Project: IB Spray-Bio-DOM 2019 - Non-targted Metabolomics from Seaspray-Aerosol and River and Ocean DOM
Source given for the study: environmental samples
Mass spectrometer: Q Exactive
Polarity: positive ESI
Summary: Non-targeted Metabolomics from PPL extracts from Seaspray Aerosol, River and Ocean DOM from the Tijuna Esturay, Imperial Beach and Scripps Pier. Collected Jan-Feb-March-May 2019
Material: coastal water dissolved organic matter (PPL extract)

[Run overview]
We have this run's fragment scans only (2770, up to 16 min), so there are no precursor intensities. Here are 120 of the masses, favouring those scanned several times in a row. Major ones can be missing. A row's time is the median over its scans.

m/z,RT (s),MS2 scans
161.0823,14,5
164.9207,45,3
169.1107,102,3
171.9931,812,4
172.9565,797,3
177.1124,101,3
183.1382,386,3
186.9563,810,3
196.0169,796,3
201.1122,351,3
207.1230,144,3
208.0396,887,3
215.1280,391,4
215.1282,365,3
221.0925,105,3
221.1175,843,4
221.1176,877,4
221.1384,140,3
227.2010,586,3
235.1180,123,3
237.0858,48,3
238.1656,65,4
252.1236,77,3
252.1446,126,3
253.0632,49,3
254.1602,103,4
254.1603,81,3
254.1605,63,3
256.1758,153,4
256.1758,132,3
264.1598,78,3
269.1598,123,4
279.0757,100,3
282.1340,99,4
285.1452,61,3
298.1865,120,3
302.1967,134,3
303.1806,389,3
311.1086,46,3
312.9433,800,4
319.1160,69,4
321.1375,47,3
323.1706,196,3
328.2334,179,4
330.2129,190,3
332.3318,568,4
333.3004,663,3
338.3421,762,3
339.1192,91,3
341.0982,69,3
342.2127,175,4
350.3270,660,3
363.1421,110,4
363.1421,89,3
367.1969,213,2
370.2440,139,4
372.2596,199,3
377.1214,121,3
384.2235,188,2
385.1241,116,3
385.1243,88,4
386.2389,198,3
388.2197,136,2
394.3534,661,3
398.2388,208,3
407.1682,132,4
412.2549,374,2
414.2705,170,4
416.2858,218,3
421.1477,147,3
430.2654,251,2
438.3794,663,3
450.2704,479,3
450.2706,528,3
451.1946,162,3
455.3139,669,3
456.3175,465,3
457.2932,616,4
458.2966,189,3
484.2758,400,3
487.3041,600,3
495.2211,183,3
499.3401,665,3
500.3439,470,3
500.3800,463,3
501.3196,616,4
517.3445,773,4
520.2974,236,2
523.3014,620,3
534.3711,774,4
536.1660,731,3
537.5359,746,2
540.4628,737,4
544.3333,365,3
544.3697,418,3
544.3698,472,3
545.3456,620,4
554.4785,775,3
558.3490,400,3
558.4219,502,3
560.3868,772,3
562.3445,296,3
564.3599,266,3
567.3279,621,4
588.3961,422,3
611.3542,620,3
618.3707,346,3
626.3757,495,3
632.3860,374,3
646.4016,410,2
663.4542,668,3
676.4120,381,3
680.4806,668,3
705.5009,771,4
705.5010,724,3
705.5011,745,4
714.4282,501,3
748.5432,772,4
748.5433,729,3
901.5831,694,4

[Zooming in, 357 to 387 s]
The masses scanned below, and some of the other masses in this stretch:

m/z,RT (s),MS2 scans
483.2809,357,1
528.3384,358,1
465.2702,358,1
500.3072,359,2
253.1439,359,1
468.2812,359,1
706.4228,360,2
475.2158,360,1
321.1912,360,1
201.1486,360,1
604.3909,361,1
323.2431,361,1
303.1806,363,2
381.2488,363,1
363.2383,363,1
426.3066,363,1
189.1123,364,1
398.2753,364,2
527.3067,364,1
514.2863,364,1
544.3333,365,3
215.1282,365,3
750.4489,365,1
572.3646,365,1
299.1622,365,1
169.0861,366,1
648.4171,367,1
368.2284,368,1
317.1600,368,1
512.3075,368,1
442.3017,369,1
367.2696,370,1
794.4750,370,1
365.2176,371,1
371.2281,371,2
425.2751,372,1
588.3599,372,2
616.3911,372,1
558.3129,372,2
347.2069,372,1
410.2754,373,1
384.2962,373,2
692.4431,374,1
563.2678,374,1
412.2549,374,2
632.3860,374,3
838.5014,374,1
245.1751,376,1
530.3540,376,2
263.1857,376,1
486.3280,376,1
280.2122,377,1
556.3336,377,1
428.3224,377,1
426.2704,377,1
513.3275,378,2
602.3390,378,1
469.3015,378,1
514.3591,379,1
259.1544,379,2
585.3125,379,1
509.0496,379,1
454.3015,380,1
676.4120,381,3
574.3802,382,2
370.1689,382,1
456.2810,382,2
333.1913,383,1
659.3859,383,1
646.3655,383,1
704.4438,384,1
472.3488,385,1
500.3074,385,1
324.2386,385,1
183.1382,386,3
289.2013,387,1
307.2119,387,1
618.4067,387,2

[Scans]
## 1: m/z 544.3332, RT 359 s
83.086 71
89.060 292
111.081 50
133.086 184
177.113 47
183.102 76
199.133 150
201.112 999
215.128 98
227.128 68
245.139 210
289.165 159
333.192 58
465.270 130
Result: [M+NH4]+ of C24H46O12; a weak lead is O=C(CCCCCCC(=O)OCCOCCOCCOCCO)OCCOCCOCCOCCO or something close to it. Confidence 0.51.
Structure candidates for C24H46O12 [M+NH4]+, most likely first: O=C(CCCCCCC(=O)OCCOCCOCCOCCO)OCCOCCOCCOCCO, p=0.11; other, p=0.89
Assigned peaks: 465.270 C22H41O10+; 289.165 C14H25O6+; 245.139 C12H21O5+; 227.128 C12H19O4+; 215.128 C11H19O4+; 201.112 C10H17O4+; 199.133 C11H19O3+; 183.102 C10H15O3+; 111.081 C7H11O+; 89.060 C4H9O2+; 83.086 C6H11+

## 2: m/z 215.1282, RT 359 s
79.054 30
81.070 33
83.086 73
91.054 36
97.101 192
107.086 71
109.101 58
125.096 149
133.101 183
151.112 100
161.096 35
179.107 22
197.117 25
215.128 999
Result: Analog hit: Azelaic acid | O=C(O)CCCCCCCC(=O)O | [M+H]+ | delta +26.0157 | +C2H2. Ion C11H19O4+, neutral C11H18O4. The scaffold is a hypothesis.
Assigned peaks: 215.128 C11H19O4+ (precursor); 197.117 C11H17O3+ (loss of H2O); 179.107 C11H15O2+ (loss of 2 H2O); 161.096 C11H13O+ (loss of 3 H2O); 151.112 C10H15O+ (loss of CH2O2 + H2O); 125.096 C8H13O+ (loss of C3H6O3); 109.101 C8H13+; 107.086 C8H11+; 97.101 C7H13+; 91.054 C7H7+; 83.086 C6H11+; 81.070 C6H9+; 79.054 C6H7+

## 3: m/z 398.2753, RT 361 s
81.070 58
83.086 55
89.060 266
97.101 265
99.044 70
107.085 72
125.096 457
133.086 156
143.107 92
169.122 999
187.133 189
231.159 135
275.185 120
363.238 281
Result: C18H40NO8+; most likely C18H36O8 as [M+NH4]+. No structure assigned. Confidence 1.00.
Assigned peaks: 363.238 C18H35O7+ (loss of H2O + NH3); 187.133 C10H19O3+; 169.122 C10H17O2+; 143.107 C8H15O2+; 125.096 C8H13O+; 107.085 C8H11+; 99.044 C5H7O2+; 97.101 C7H13+; 89.060 C4H9O2+; 83.086 C6H11+; 81.070 C6H9+

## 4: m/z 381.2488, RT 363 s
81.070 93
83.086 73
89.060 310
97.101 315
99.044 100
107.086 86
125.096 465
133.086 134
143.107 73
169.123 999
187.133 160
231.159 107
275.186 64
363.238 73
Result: Elutes with scan 3, and together they fit one molecule, C18H36O8, as [M+NH4]+ there and [M+H]+ here. The ion is then C18H37O8+.
Assigned peaks: 363.238 C18H35O7+ (loss of H2O); 275.186 C14H27O5+; 231.159 C12H23O4+; 187.133 C10H19O3+; 169.123 C10H17O2+; 143.107 C8H15O2+; 125.096 C8H13O+; 107.086 C8H11+; 99.044 C5H7O2+; 97.101 C7H13+; 89.060 C4H9O2+; 83.086 C6H11+; 81.070 C6H9+

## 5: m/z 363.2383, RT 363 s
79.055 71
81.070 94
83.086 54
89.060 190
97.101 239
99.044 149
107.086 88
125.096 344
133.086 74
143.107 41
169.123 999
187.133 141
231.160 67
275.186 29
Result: Appears at about the same time as scan 3, and the two masses fit one molecule, C18H36O8, as [M+NH4]+ there and [M+H-H2O]+ here. So this ion is probably C18H35O7+.
Structure candidates for C18H34O7 [M+H]+, most likely first: O=C1CCCCCCCOCCOCCOCCOCCOCCO1 (in silico), p=0.12; other, p=0.88
Assigned peaks: 231.160 C12H23O4+; 187.133 C10H19O3+; 169.123 C10H17O2+; 143.107 C8H15O2+; 125.096 C8H13O+; 107.086 C8H11+; 99.044 C5H7O2+; 97.101 C7H13+; 89.060 C4H9O2+; 83.086 C6H11+; 81.070 C6H9+; 79.055 C6H7+

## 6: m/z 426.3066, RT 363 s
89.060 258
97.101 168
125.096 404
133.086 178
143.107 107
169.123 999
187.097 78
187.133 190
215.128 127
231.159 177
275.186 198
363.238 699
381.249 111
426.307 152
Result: C20H44NO8+; most likely C20H40O8 as [M+NH4]+. No structure assigned. Confidence 0.89.
Assigned peaks: 426.307 C20H44NO8+ (precursor); 381.249 C18H37O8+ (loss of C2H7N); 363.238 C18H35O7+; 231.159 C12H23O4+; 215.128 C11H19O4+; 187.133 C10H19O3+; 187.097 C9H15O4+; 169.123 C10H17O2+; 143.107 C8H15O2+; 125.096 C8H13O+; 97.101 C7H13+; 89.060 C4H9O2+

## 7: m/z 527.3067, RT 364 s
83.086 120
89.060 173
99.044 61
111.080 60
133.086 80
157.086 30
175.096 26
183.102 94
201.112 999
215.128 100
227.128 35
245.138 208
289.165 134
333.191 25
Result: Elutes with scan 1, and the two masses fit one molecule, C24H46O12, as [M+NH4]+ there and [M+H]+ here. Likely O=C(CCCCCCC(=O)OCCOCCOCCOCCO)OCCOCCOCCOCCO (C24H46O12, [M+H]+). Confidence 0.74.
Structure candidates for C24H46O12 [M+H]+, most likely first: O=C(CCCCCCC(=O)OCCOCCOCCOCCO)OCCOCCOCCOCCO, p=0.74; other, p=0.26
Assigned peaks: 289.165 C14H25O6+; 245.138 C12H21O5+; 215.128 C11H19O4+; 201.112 C10H17O4+; 183.102 C10H15O3+; 111.080 C7H11O+; 99.044 C5H7O2+; 89.060 C4H9O2+ from *CCOCCO; 83.086 C6H11+

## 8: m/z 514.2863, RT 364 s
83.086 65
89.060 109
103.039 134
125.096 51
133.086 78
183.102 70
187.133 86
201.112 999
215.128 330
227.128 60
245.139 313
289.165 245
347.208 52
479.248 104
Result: C22H44NO12+; most likely C22H40O12 as [M+NH4]+. No structure assigned. Confidence 0.93. Likely class: Carboxylic acids and derivatives.
Assigned peaks: 347.208 C17H31O7+; 289.165 C14H25O6+; 245.139 C12H21O5+; 227.128 C12H19O4+; 215.128 C11H19O4+; 201.112 C10H17O4+; 187.133 C10H19O3+; 183.102 C10H15O3+; 125.096 C8H13O+; 103.039 C4H7O3+; 89.060 C4H9O2+; 83.086 C6H11+

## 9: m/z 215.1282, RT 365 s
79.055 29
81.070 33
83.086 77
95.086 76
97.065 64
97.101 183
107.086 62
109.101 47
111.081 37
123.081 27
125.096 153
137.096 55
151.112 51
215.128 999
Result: Ion formula C11H19O4+; adduct and structure open. May be an in-source fragment. Confidence 1.00.
Assigned peaks: 215.128 C11H19O4+ (precursor); 151.112 C10H15O+ (loss of CH2O2 + H2O); 137.096 C9H13O+ (loss of C2H6O3); 125.096 C8H13O+ (loss of C3H6O3); 123.081 C8H11O+ (loss of C3H8O3); 111.081 C7H11O+; 109.101 C8H13+; 107.086 C8H11+; 97.101 C7H13+; 97.065 C6H9O+; 95.086 C7H11+; 83.086 C6H11+; 81.070 C6H9+; 79.055 C6H7+

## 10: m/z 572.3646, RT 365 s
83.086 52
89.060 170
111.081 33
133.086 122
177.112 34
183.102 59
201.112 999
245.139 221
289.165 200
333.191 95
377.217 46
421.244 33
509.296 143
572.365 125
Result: C26H54NO12+; most likely C26H50O12 as [M+NH4]+. No structure assigned. Confidence 0.93.
Assigned peaks: 572.365 C26H54NO12+ (precursor); 509.296 C24H45O11+; 289.165 C14H25O6+; 245.139 C12H21O5+; 201.112 C10H17O4+; 183.102 C10H15O3+; 89.060 C4H9O2+; 83.086 C6H11+

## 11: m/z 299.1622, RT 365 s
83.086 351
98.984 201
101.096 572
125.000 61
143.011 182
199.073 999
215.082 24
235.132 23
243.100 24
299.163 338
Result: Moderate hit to Bis(2-butoxyethyl) hydrogen phosphate, CCCCOCCOP(=O)(O)OCCOCCCC; C12H27O6P as [M+H]+. The formula is firmer than the structure.
Assigned peaks: 299.163 C12H28O6P+ (precursor); 243.100 C8H20O6P+ (loss of C4H8); 199.073 C6H16O5P+; 143.011 C2H8O5P+; 101.096 C6H13O+; 98.984 H4O4P+; 83.086 C6H11+

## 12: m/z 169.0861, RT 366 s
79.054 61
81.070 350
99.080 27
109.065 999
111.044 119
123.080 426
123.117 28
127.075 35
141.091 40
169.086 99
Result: Ion formula C9H13O3+; adduct and structure open. Confidence 1.00.
Assigned peaks: 169.086 C9H13O3+ (precursor); 141.091 C8H13O2+ (loss of CO); 123.080 C8H11O+ (loss of CH2O2); 111.044 C6H7O2+ (loss of C3H6O); 109.065 C7H9O+ (loss of C2H4O2); 81.070 C6H9+ (loss of C3H4O3); 79.054 C6H7+ (loss of C3H6O3)

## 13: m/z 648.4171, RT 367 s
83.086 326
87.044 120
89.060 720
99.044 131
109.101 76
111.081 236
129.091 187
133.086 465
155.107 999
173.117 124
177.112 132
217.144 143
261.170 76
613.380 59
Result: C29H62NO14+; most likely C29H58O14 as [M+NH4]+. No structure assigned. Confidence 0.98.
Assigned peaks: 613.380 C29H57O13+ (loss of H2O + NH3); 261.170 C13H25O5+; 217.144 C11H21O4+; 173.117 C9H17O3+; 155.107 C9H15O2+; 129.091 C7H13O2+; 111.081 C7H11O+; 109.101 C8H13+; 99.044 C5H7O2+; 89.060 C4H9O2+; 87.044 C4H7O2+; 83.086 C6H11+

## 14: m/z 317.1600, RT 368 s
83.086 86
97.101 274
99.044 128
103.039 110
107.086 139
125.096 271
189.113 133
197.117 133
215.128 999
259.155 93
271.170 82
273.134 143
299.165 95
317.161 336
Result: Ion formula probably C15H25O7+. Confidence 0.81.
Assigned peaks: 317.161 C15H25O7+ (precursor); 273.134 C13H21O6+ (loss of C2H4O); 259.155 C13H23O5+ (loss of C2H2O2); 215.128 C11H19O4+; 197.117 C11H17O3+; 189.113 C9H17O4+; 125.096 C8H13O+; 107.086 C8H11+; 103.039 C4H7O3+; 99.044 C5H7O2+; 97.101 C7H13+; 83.086 C6H11+

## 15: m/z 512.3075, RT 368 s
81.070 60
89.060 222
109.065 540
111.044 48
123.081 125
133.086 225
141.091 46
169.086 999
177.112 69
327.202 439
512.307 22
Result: Ion formula C23H46NO11+; adduct and structure open. This ion alone may not settle the call. Confidence 0.93.
Assigned peaks: 512.307 C23H46NO11+ (precursor); 327.202 C14H31O8+; 169.086 C9H13O3+; 141.091 C8H13O2+; 123.081 C8H11O+; 111.044 C6H7O2+; 109.065 C7H9O+; 89.060 C4H9O2+; 81.070 C6H9+

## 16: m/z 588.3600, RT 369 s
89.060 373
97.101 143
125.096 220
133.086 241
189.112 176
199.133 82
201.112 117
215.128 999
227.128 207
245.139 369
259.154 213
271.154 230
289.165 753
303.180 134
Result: C26H54NO13+; most likely C26H50O13 as [M+NH4]+. No structure assigned. Confidence 0.99.
Assigned peaks: 303.180 C15H27O6+; 289.165 C14H25O6+; 271.154 C14H23O5+; 259.154 C13H23O5+; 245.139 C12H21O5+; 227.128 C12H19O4+; 215.128 C11H19O4+; 201.112 C10H17O4+; 199.133 C11H19O3+; 189.112 C9H17O4+; 125.096 C8H13O+; 97.101 C7H13+; 89.060 C4H9O2+

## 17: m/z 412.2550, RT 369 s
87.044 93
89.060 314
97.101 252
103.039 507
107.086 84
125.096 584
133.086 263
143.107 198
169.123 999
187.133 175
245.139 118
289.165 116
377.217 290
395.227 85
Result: C18H38NO9+; most likely C18H34O9 as [M+NH4]+. No structure assigned. Confidence 0.95.
Assigned peaks: 377.217 C18H33O8+ (loss of H2O + NH3); 187.133 C10H19O3+; 169.123 C10H17O2+; 143.107 C8H15O2+; 125.096 C8H13O+; 107.086 C8H11+; 103.039 C4H7O3+; 97.101 C7H13+; 89.060 C4H9O2+; 87.044 C4H7O2+

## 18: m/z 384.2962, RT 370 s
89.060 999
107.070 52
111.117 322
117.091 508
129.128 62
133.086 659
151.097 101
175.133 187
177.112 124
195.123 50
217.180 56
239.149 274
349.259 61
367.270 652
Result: C18H42NO7+; most likely C18H38O7 as [M+NH4]+. No structure assigned. Confidence 0.99.
Structure candidates for C18H38O7 [M+NH4]+, most likely first: OCCCCCCCCOCCOCCOCCOCCOCCO, p=0.14; CCCCCCC(O)COCCOCCOCCOCCOCCO, p=0.08; other, p=0.78
Assigned peaks: 367.270 C18H39O7+ (loss of NH3); 349.259 C18H37O6+ (loss of H2O + NH3); 239.149 C10H23O6+; 195.123 C8H19O5+; 175.133 C9H19O3+; 151.097 C6H15O4+; 129.128 C8H17O+; 117.091 C6H13O2+; 111.117 C8H15+; 107.070 C4H11O3+; 89.060 C4H9O2+

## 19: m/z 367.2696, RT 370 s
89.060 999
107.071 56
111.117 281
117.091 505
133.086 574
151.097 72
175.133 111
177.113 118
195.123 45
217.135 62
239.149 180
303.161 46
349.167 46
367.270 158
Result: Appears at about the same time as scan 18, and the two masses fit one molecule, C18H38O7, as [M+NH4]+ there and [M+H]+ here. So this ion is probably C18H39O7+.
Assigned peaks: 367.270 C18H39O7+ (precursor); 239.149 C10H23O6+; 195.123 C8H19O5+; 175.133 C9H19O3+; 151.097 C6H15O4+; 117.091 C6H13O2+; 111.117 C8H15+; 107.071 C4H11O3+; 89.060 C4H9O2+

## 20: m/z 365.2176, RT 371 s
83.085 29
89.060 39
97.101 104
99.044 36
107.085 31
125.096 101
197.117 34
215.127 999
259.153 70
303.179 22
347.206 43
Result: C17H33O8+; most likely C17H32O8 as [M+H]+. No structure assigned. Confidence 0.96.
Structure candidates for C17H32O8 [M+H]+, most likely first: O=C(O)CCCCCCCC(=O)OCCOCCOCCOCCO (in silico), p=0.20; bis[2-(2-hydroxyethoxy)ethyl] nonanedioate, O=C(CCCCCCCC(=O)OCCOCCO)OCCOCCO, p=0.03; other, p=0.77
Assigned peaks: 215.127 C11H19O4+; 125.096 C8H13O+; 97.101 C7H13+

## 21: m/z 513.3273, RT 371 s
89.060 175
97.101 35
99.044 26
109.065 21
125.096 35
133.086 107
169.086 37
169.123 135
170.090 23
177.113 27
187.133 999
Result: Ion formula C24H49O11+; adduct and structure open. Confidence 0.95. Likely class: Fatty Acyls.
Assigned peaks: 187.133 C10H19O3+; 169.123 C10H17O2+; 89.060 C4H9O2+

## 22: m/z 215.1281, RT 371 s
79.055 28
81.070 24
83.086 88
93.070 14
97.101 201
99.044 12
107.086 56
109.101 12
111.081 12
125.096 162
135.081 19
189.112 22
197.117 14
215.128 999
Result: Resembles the [M+H]+ spectrum of Azelaic acid (O=C(O)CCCCCCCC(=O)O, m/z 189.1121); the precursor differs by +C2H2. That gives C11H18O4 ([M+H]+). Reads as C2H2 more (two carbons and a double bond). The formula is firmer than the structure.
Assigned peaks: 215.128 C11H19O4+ (precursor); 197.117 C11H17O3+ (loss of H2O); 189.112 C9H17O4+ (loss of C2H2); 135.081 C9H11O+; 125.096 C8H13O+ (loss of C3H6O3); 111.081 C7H11O+; 109.101 C8H13+; 107.086 C8H11+; 99.044 C5H7O2+; 97.101 C7H13+; 93.070 C7H9+; 83.086 C6H11+; 81.070 C6H9+; 79.055 C6H7+

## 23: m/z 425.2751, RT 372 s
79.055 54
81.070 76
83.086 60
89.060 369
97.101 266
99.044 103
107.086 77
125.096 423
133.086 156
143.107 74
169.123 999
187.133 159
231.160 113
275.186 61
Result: C20H41O9+; most likely C20H40O9 as [M+H]+. No structure assigned. Confidence 1.00.
Assigned peaks: 275.186 C14H27O5+; 231.160 C12H23O4+; 187.133 C10H19O3+; 169.123 C10H17O2+; 143.107 C8H15O2+; 125.096 C8H13O+; 107.086 C8H11+; 99.044 C5H7O2+; 97.101 C7H13+; 89.060 C4H9O2+; 83.086 C6H11+; 81.070 C6H9+; 79.055 C6H7+

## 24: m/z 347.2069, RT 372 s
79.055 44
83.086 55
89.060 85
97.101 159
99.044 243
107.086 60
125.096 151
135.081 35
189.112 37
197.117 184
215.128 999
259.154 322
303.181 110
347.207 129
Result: Comes out with scan 20, and the two masses fit one molecule, C17H32O8, as [M+H]+ there and [M+H-H2O]+ here. That would make the ion C17H31O7+.
Assigned peaks: 347.207 C17H31O7+ (precursor); 303.181 C15H27O6+ (loss of C2H4O); 259.154 C13H23O5+ (loss of C4H8O2); 215.128 C11H19O4+; 197.117 C11H17O3+; 125.096 C8H13O+; 107.086 C8H11+; 99.044 C5H7O2+; 97.101 C7H13+; 89.060 C4H9O2+; 83.086 C6H11+; 79.055 C6H7+

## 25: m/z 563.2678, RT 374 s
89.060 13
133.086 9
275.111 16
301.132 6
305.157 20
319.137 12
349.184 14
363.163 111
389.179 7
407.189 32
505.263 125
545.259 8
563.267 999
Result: C24H44NaO13+; most likely C24H44O13 as [M+Na]+. No structure assigned. This ion alone may not settle the call. Confidence 0.85.
Assigned peaks: 563.267 C24H44NaO13+ (precursor); 545.259 C24H42NaO12+ (loss of H2O); 505.263 C22H42NaO11+ (loss of C2H2O2); 407.189 C16H32NaO10+; 389.179 C16H30NaO9+; 363.163 C14H28NaO9+; 349.184 C14H30NaO8+; 319.137 C12H24NaO8+; 305.157 C12H26NaO7+; 275.111 C10H20NaO7+; 89.060 C4H9O2+

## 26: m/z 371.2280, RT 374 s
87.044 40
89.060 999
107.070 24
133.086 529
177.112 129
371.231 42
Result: Tentatively Octaethylene glycol, OCCOCCOCCOCCOCCOCCOCCOCCO (C16H34O9, [M+H]+). Confidence 0.70.
Structure candidates for C16H34O9 [M+H]+, most likely first: Octaethylene glycol, OCCOCCOCCOCCOCCOCCOCCOCCO, p=0.70; other, p=0.30
Assigned peaks: 371.231 C16H35O9+ (precursor); 89.060 C4H9O2+

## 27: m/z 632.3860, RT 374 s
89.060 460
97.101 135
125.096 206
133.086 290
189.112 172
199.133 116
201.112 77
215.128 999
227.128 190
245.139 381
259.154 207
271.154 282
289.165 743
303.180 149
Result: C28H58NO14+; most likely C28H54O14 as [M+NH4]+. No structure assigned. Confidence 0.99.
Structure candidates for C28H54O14 [M+NH4]+, most likely first: O=C(CCCCCCCC(=O)OCC(O)CO)OCCOCCOCCOCCOCCOCCOCCOCCO (in silico), p=0.21; other, p=0.79
Assigned peaks: 303.180 C15H27O6+; 289.165 C14H25O6+; 271.154 C14H23O5+; 259.154 C13H23O5+; 245.139 C12H21O5+; 227.128 C12H19O4+; 215.128 C11H19O4+; 201.112 C10H17O4+; 199.133 C11H19O3+; 189.112 C9H17O4+; 125.096 C8H13O+; 97.101 C7H13+; 89.060 C4H9O2+

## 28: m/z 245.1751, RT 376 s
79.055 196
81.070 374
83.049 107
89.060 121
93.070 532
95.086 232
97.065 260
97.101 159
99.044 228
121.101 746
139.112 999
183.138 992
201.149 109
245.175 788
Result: Ion formula C13H25O4+; adduct and structure open. Confidence 1.00.
Assigned peaks: 245.175 C13H25O4+ (precursor); 201.149 C11H21O3+ (loss of C2H4O); 183.138 C11H19O2+ (loss of C2H6O2); 139.112 C9H15O+; 121.101 C9H13+; 99.044 C5H7O2+; 97.101 C7H13+; 97.065 C6H9O+; 95.086 C7H11+; 93.070 C7H9+; 89.060 C4H9O2+; 83.049 C5H7O+; 81.070 C6H9+; 79.055 C6H7+

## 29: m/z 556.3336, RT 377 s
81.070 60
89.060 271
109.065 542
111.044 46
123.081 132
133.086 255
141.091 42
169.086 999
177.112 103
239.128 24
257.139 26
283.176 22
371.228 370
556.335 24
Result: C25H50NO12+; most likely C25H46O12 as [M+NH4]+. No structure assigned. Confidence 0.98.
Assigned peaks: 556.335 C25H50NO12+ (precursor); 371.228 C16H35O9+; 169.086 C9H13O3+; 141.091 C8H13O2+; 123.081 C8H11O+; 111.044 C6H7O2+; 109.065 C7H9O+; 89.060 C4H9O2+; 81.070 C6H9+

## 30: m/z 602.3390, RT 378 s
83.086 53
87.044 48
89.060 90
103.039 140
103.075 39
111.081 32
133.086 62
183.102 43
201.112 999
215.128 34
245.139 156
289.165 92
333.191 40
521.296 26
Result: C26H52NO14+; most likely C26H48O14 as [M+NH4]+. No structure assigned. Confidence 0.96.
Structure candidates for C26H48O14 [M+NH4]+, most likely first: O=C(O)CCCCCCC(=O)OCCOCCOCCOCCOCCOCCOCCOCCOCC(=O)O (in silico), p=0.16; other, p=0.84
Assigned peaks: 289.165 C14H25O6+; 245.139 C12H21O5+; 201.112 C10H17O4+; 183.102 C10H15O3+; 103.039 C4H7O3+; 89.060 C4H9O2+; 87.044 C4H7O2+; 83.086 C6H11+

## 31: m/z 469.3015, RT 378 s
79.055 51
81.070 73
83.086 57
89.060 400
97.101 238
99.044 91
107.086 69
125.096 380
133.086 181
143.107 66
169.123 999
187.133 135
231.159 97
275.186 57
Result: C22H45O10+; most likely C22H44O10 as [M+H]+. No structure assigned. Confidence 0.99.
Assigned peaks: 275.186 C14H27O5+; 231.159 C12H23O4+; 187.133 C10H19O3+; 169.123 C10H17O2+; 143.107 C8H15O2+; 125.096 C8H13O+; 107.086 C8H11+; 99.044 C5H7O2+; 97.101 C7H13+; 89.060 C4H9O2+; 83.086 C6H11+; 81.070 C6H9+; 79.055 C6H7+

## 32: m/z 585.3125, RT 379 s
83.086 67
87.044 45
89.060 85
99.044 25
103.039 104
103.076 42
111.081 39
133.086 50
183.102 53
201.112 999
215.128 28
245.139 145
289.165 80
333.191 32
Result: Appears at about the same time as scan 30, and together they fit one molecule, C26H48O14, as [M+NH4]+ there and [M+H]+ here. The ion is then C26H49O14+.
Assigned peaks: 289.165 C14H25O6+; 245.139 C12H21O5+; 201.112 C10H17O4+; 183.102 C10H15O3+; 103.076 C5H11O2+; 103.039 C4H7O3+; 89.060 C4H9O2+; 87.044 C4H7O2+; 83.086 C6H11+

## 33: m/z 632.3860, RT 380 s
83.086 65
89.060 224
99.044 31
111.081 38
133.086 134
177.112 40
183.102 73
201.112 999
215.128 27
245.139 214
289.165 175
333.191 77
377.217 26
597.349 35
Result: C28H58NO14+; most likely C28H54O14 as [M+NH4]+. No structure assigned. Confidence 0.99.
Structure candidates for C28H54O14 [M+NH4]+, most likely first: O=C(CCCCCCC(=O)OCCOCCOCCOCCOCCO)OCCOCCOCCOCCOCCO (in silico), p=0.13; O=C(O)CCCCCCC(=O)OCCOCCOCCOCCOCCOCCOCCOCCOCCOCCO (in silico), p=0.06; other, p=0.81
Assigned peaks: 333.191 C16H29O7+; 289.165 C14H25O6+; 245.139 C12H21O5+; 201.112 C10H17O4+; 183.102 C10H15O3+; 89.060 C4H9O2+; 83.086 C6H11+

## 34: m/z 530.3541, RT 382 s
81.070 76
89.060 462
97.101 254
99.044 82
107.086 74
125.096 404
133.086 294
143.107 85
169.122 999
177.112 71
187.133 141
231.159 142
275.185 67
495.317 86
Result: C24H52NO11+; most likely C24H48O11 as [M+NH4]+. No structure assigned. Confidence 0.99.
Assigned peaks: 495.317 C24H47O10+ (loss of H2O + NH3); 275.185 C14H27O5+; 231.159 C12H23O4+; 187.133 C10H19O3+; 169.122 C10H17O2+; 143.107 C8H15O2+; 125.096 C8H13O+; 107.086 C8H11+; 99.044 C5H7O2+; 97.101 C7H13+; 89.060 C4H9O2+; 81.070 C6H9+

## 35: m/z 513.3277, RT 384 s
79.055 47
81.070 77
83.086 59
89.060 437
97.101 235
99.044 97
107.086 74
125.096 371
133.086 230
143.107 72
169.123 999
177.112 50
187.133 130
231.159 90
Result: Comes out with scan 34, and the two masses fit one molecule, C24H48O11, as [M+NH4]+ there and [M+H]+ here. That would make the ion C24H49O11+.
Assigned peaks: 231.159 C12H23O4+; 187.133 C10H19O3+; 169.123 C10H17O2+; 143.107 C8H15O2+; 125.096 C8H13O+; 107.086 C8H11+; 99.044 C5H7O2+; 97.101 C7H13+; 89.060 C4H9O2+; 83.086 C6H11+; 81.070 C6H9+; 79.055 C6H7+

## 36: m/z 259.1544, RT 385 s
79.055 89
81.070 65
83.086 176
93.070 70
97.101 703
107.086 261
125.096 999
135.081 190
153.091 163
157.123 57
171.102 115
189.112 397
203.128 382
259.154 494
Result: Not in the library, but it fragments like Diethyl 2-methyl-3-oxosuccinate (CCOC(=O)C(=O)C(C)C(=O)OCC) offset by +56.0626 = +C4H8. That gives C13H22O5 ([M+H]+). The scaffold is a hypothesis.
Assigned peaks: 259.154 C13H23O5+ (precursor); 203.128 C10H19O4+ (loss of C3H4O); 157.123 C9H17O2+; 153.091 C9H13O2+; 135.081 C9H11O+; 125.096 C8H13O+; 107.086 C8H11+; 97.101 C7H13+; 93.070 C7H9+; 83.086 C6H11+; 81.070 C6H9+; 79.055 C6H7+

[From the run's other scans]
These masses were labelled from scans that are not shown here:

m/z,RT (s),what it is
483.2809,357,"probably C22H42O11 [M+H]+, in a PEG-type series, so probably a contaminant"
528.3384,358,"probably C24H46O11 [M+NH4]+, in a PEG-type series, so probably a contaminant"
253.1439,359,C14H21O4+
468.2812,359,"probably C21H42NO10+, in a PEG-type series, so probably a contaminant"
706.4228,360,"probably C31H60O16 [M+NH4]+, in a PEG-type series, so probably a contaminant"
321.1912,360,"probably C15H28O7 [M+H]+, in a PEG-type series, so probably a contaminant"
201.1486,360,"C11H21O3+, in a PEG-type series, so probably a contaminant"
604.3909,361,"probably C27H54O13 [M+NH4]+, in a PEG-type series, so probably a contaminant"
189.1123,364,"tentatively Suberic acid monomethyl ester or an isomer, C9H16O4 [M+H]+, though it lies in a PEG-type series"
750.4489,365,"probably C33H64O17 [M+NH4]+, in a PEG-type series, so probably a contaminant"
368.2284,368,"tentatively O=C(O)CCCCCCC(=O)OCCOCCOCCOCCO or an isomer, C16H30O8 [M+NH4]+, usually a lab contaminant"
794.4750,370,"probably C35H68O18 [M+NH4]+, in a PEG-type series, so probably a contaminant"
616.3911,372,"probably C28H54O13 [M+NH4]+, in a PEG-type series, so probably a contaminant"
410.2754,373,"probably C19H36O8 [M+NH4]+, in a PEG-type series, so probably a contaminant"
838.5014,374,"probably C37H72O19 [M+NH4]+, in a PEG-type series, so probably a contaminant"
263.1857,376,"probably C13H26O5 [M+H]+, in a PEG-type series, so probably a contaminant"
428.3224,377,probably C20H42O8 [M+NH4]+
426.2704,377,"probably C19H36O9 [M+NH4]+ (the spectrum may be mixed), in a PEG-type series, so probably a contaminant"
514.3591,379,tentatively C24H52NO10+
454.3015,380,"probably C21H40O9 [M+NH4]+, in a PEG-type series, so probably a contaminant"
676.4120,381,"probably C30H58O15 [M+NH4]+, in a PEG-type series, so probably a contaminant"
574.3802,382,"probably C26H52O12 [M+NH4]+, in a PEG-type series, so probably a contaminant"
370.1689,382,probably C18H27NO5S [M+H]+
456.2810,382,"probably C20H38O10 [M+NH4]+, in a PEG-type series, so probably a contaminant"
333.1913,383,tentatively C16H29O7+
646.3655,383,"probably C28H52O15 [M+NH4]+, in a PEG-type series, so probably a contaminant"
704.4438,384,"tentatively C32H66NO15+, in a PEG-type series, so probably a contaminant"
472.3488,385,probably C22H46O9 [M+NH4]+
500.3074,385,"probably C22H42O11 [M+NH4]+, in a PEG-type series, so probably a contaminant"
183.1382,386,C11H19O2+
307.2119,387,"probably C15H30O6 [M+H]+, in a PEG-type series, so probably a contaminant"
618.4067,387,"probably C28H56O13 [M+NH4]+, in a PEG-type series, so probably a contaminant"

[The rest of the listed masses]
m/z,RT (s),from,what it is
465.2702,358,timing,"probably [M+H-H2O]+ of the molecule that gives 483.2809 (C22H42O11), in a PEG-type series, so probably a contaminant"
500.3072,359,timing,"probably [M+NH4]+ of the molecule that gives 483.2809 (C22H42O11), in a PEG-type series, so probably a contaminant"
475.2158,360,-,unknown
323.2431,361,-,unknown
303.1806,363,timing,"probably [M+H-H2O]+ of the molecule that gives 321.1912 (C15H28O7), in a PEG-type series, so probably a contaminant"
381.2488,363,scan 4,"probably C18H36O8 [M+H]+, in a PEG-type series, so probably a contaminant"
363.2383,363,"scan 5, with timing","probably [M+H-H2O]+ of the molecule that gives 381.2488 (C18H36O8), in a PEG-type series, so probably a contaminant"
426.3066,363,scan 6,probably C20H40O8 [M+NH4]+
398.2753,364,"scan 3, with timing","probably [M+NH4]+ of the molecule that gives 381.2488 (C18H36O8), in a PEG-type series, so probably a contaminant"
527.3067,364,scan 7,"likely O=C(CCCCCCC(=O)OCCOCCOCCOCCO)OCCOCCOCCOCCO, C24H46O12 [M+H]+, usually a lab contaminant"
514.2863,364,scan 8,"probably C22H40O12 [M+NH4]+, in a PEG-type series, so probably a contaminant"
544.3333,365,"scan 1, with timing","probably [M+NH4]+ of the molecule that gives 527.3067 (likely O=C(CCCCCCC(=O)OCCOCCOCCOCCO)OCCOCCOCCOCCO), usually a lab contaminant"
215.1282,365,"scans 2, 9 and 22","probably C11H18O4 [M+H]+, in a PEG-type series, so probably a contaminant"
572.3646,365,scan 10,"probably C26H50O12 [M+NH4]+, in a PEG-type series, so probably a contaminant"
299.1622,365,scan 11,"tentatively Bis(2-butoxyethyl) hydrogen phosphate or an isomer, C12H27O6P [M+H]+, usually a lab contaminant"
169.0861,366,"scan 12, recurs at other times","C9H13O3+ (perhaps background, or a peak's tail)"
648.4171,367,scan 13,"probably C29H58O14 [M+NH4]+, in a PEG-type series, so probably a contaminant"
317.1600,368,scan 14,tentatively C15H25O7+
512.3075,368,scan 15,"probably C23H46NO11+, in a PEG-type series, so probably a contaminant"
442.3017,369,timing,"probably [M+NH4]+ of the molecule that gives 425.2751 (C20H40O9), in a PEG-type series, so probably a contaminant"
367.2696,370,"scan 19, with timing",probably [M+H]+ of the molecule that gives 384.2962 (C18H38O7)
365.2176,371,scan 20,"probably C17H32O8 [M+H]+, in a PEG-type series, so probably a contaminant"
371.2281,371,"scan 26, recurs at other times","tentatively Octaethylene glycol, C16H34O9 [M+H]+, usually a lab contaminant (perhaps background, or a peak's tail)"
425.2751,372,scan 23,"probably C20H40O9 [M+H]+, in a PEG-type series, so probably a contaminant"
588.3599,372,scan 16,"probably C26H50O13 [M+NH4]+, in a PEG-type series, so probably a contaminant"
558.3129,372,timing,probably [M+NH4]+ of the molecule that gives 563.2678 (C24H44O13)
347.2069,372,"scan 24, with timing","probably [M+H-H2O]+ of the molecule that gives 365.2176 (C17H32O8), in a PEG-type series, so probably a contaminant"
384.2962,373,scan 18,probably C18H38O7 [M+NH4]+
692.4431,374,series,"likely a PEG-type polymer or detergent, in a series 44.026 Da apart in neutral mass"
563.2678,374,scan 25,probably C24H44O13 [M+Na]+
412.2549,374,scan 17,"probably C18H34O9 [M+NH4]+, in a PEG-type series, so probably a contaminant"
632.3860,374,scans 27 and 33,"probably C28H54O14 [M+NH4]+, in a PEG-type series, so probably a contaminant"
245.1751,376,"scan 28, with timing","probably [M+H-H2O]+ of the molecule that gives 263.1857 (C13H26O5), in a PEG-type series, so probably a contaminant"
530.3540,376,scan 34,"probably C24H48O11 [M+NH4]+, in a PEG-type series, so probably a contaminant"
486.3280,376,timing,"probably [M+NH4]+ of the molecule that gives 469.3015 (C22H44O10), in a PEG-type series, so probably a contaminant"
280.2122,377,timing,"probably [M+NH4]+ of the molecule that gives 263.1857 (C13H26O5), in a PEG-type series, so probably a contaminant"
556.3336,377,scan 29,"probably C25H46O12 [M+NH4]+, in a PEG-type series, so probably a contaminant"
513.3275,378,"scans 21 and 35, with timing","probably [M+H]+ of the molecule that gives 530.3540 (C24H48O11), in a PEG-type series, so probably a contaminant"
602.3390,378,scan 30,"probably C26H48O14 [M+NH4]+, in a PEG-type series, so probably a contaminant"
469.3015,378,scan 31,"probably C22H44O10 [M+H]+, in a PEG-type series, so probably a contaminant"
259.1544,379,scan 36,"probably C13H22O5 [M+H]+, in a PEG-type series, so probably a contaminant"
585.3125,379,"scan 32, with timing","probably [M+H]+ of the molecule that gives 602.3390 (C26H48O14), in a PEG-type series, so probably a contaminant"
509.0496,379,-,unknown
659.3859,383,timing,"probably [M+H]+ of the molecule that gives 676.4120 (C30H58O15), in a PEG-type series, so probably a contaminant"
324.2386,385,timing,"probably [M+NH4]+ of the molecule that gives 307.2119 (C15H30O6), in a PEG-type series, so probably a contaminant"
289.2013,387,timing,"probably [M+H-H2O]+ of the molecule that gives 307.2119 (C15H30O6), in a PEG-type series, so probably a contaminant"

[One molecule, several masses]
- At 357 s, 3 masses probably come from one molecule, C22H42O11, in a PEG-type series, so probably a contaminant: 483.2809 [M+H]+, 500.3072 [M+NH4]+ and 465.2702 [M+H-H2O]+.
- At 360 s, 2 masses probably come from one molecule, C15H28O7, in a PEG-type series, so probably a contaminant: 321.1912 [M+H]+ and 303.1806 [M+H-H2O]+.
- At 363 s, 3 masses probably come from one molecule, C18H36O8, in a PEG-type series, so probably a contaminant: 381.2488 [M+H]+, 398.2753 [M+NH4]+ and 363.2383 [M+H-H2O]+.
- At 364 s, 2 masses probably come from one molecule, likely O=C(CCCCCCC(=O)OCCOCCOCCOCCO)OCCOCCOCCOCCO (C24H46O12), usually a lab contaminant: 527.3067 [M+H]+ and 544.3333 [M+NH4]+.
- At 371 s, 2 masses probably come from one molecule, C17H32O8, in a PEG-type series, so probably a contaminant: 365.2176 [M+H]+ and 347.2069 [M+H-H2O]+.
- At 372 s, 2 masses probably come from one molecule, C20H40O9, in a PEG-type series, so probably a contaminant: 425.2751 [M+H]+ and 442.3017 [M+NH4]+.
- At 373 s, 2 masses probably come from one molecule, C18H38O7: 384.2962 [M+NH4]+ and 367.2696 [M+H]+.
- At 374 s, 2 masses probably come from one molecule, C24H44O13: 563.2678 [M+Na]+ and 558.3129 [M+NH4]+.
- At 376 s, 2 masses probably come from one molecule, C24H48O11, in a PEG-type series, so probably a contaminant: 530.3540 [M+NH4]+ and 513.3275 [M+H]+.
- At 376 s, 3 masses probably come from one molecule, C13H26O5, in a PEG-type series, so probably a contaminant: 263.1857 [M+H]+, 280.2122 [M+NH4]+ and 245.1751 [M+H-H2O]+.
- At 378 s, 2 masses probably come from one molecule, C26H48O14, in a PEG-type series, so probably a contaminant: 602.3390 [M+NH4]+ and 585.3125 [M+H]+.
- At 378 s, 2 masses probably come from one molecule, C22H44O10, in a PEG-type series, so probably a contaminant: 469.3015 [M+H]+ and 486.3280 [M+NH4]+.
- At 381 s, 2 masses probably come from one molecule, C30H58O15, in a PEG-type series, so probably a contaminant: 676.4120 [M+NH4]+ and 659.3859 [M+H]+.
- At 387 s, 3 masses probably come from one molecule, C15H30O6, in a PEG-type series, so probably a contaminant: 307.2119 [M+H]+, 324.2386 [M+NH4]+ and 289.2013 [M+H-H2O]+.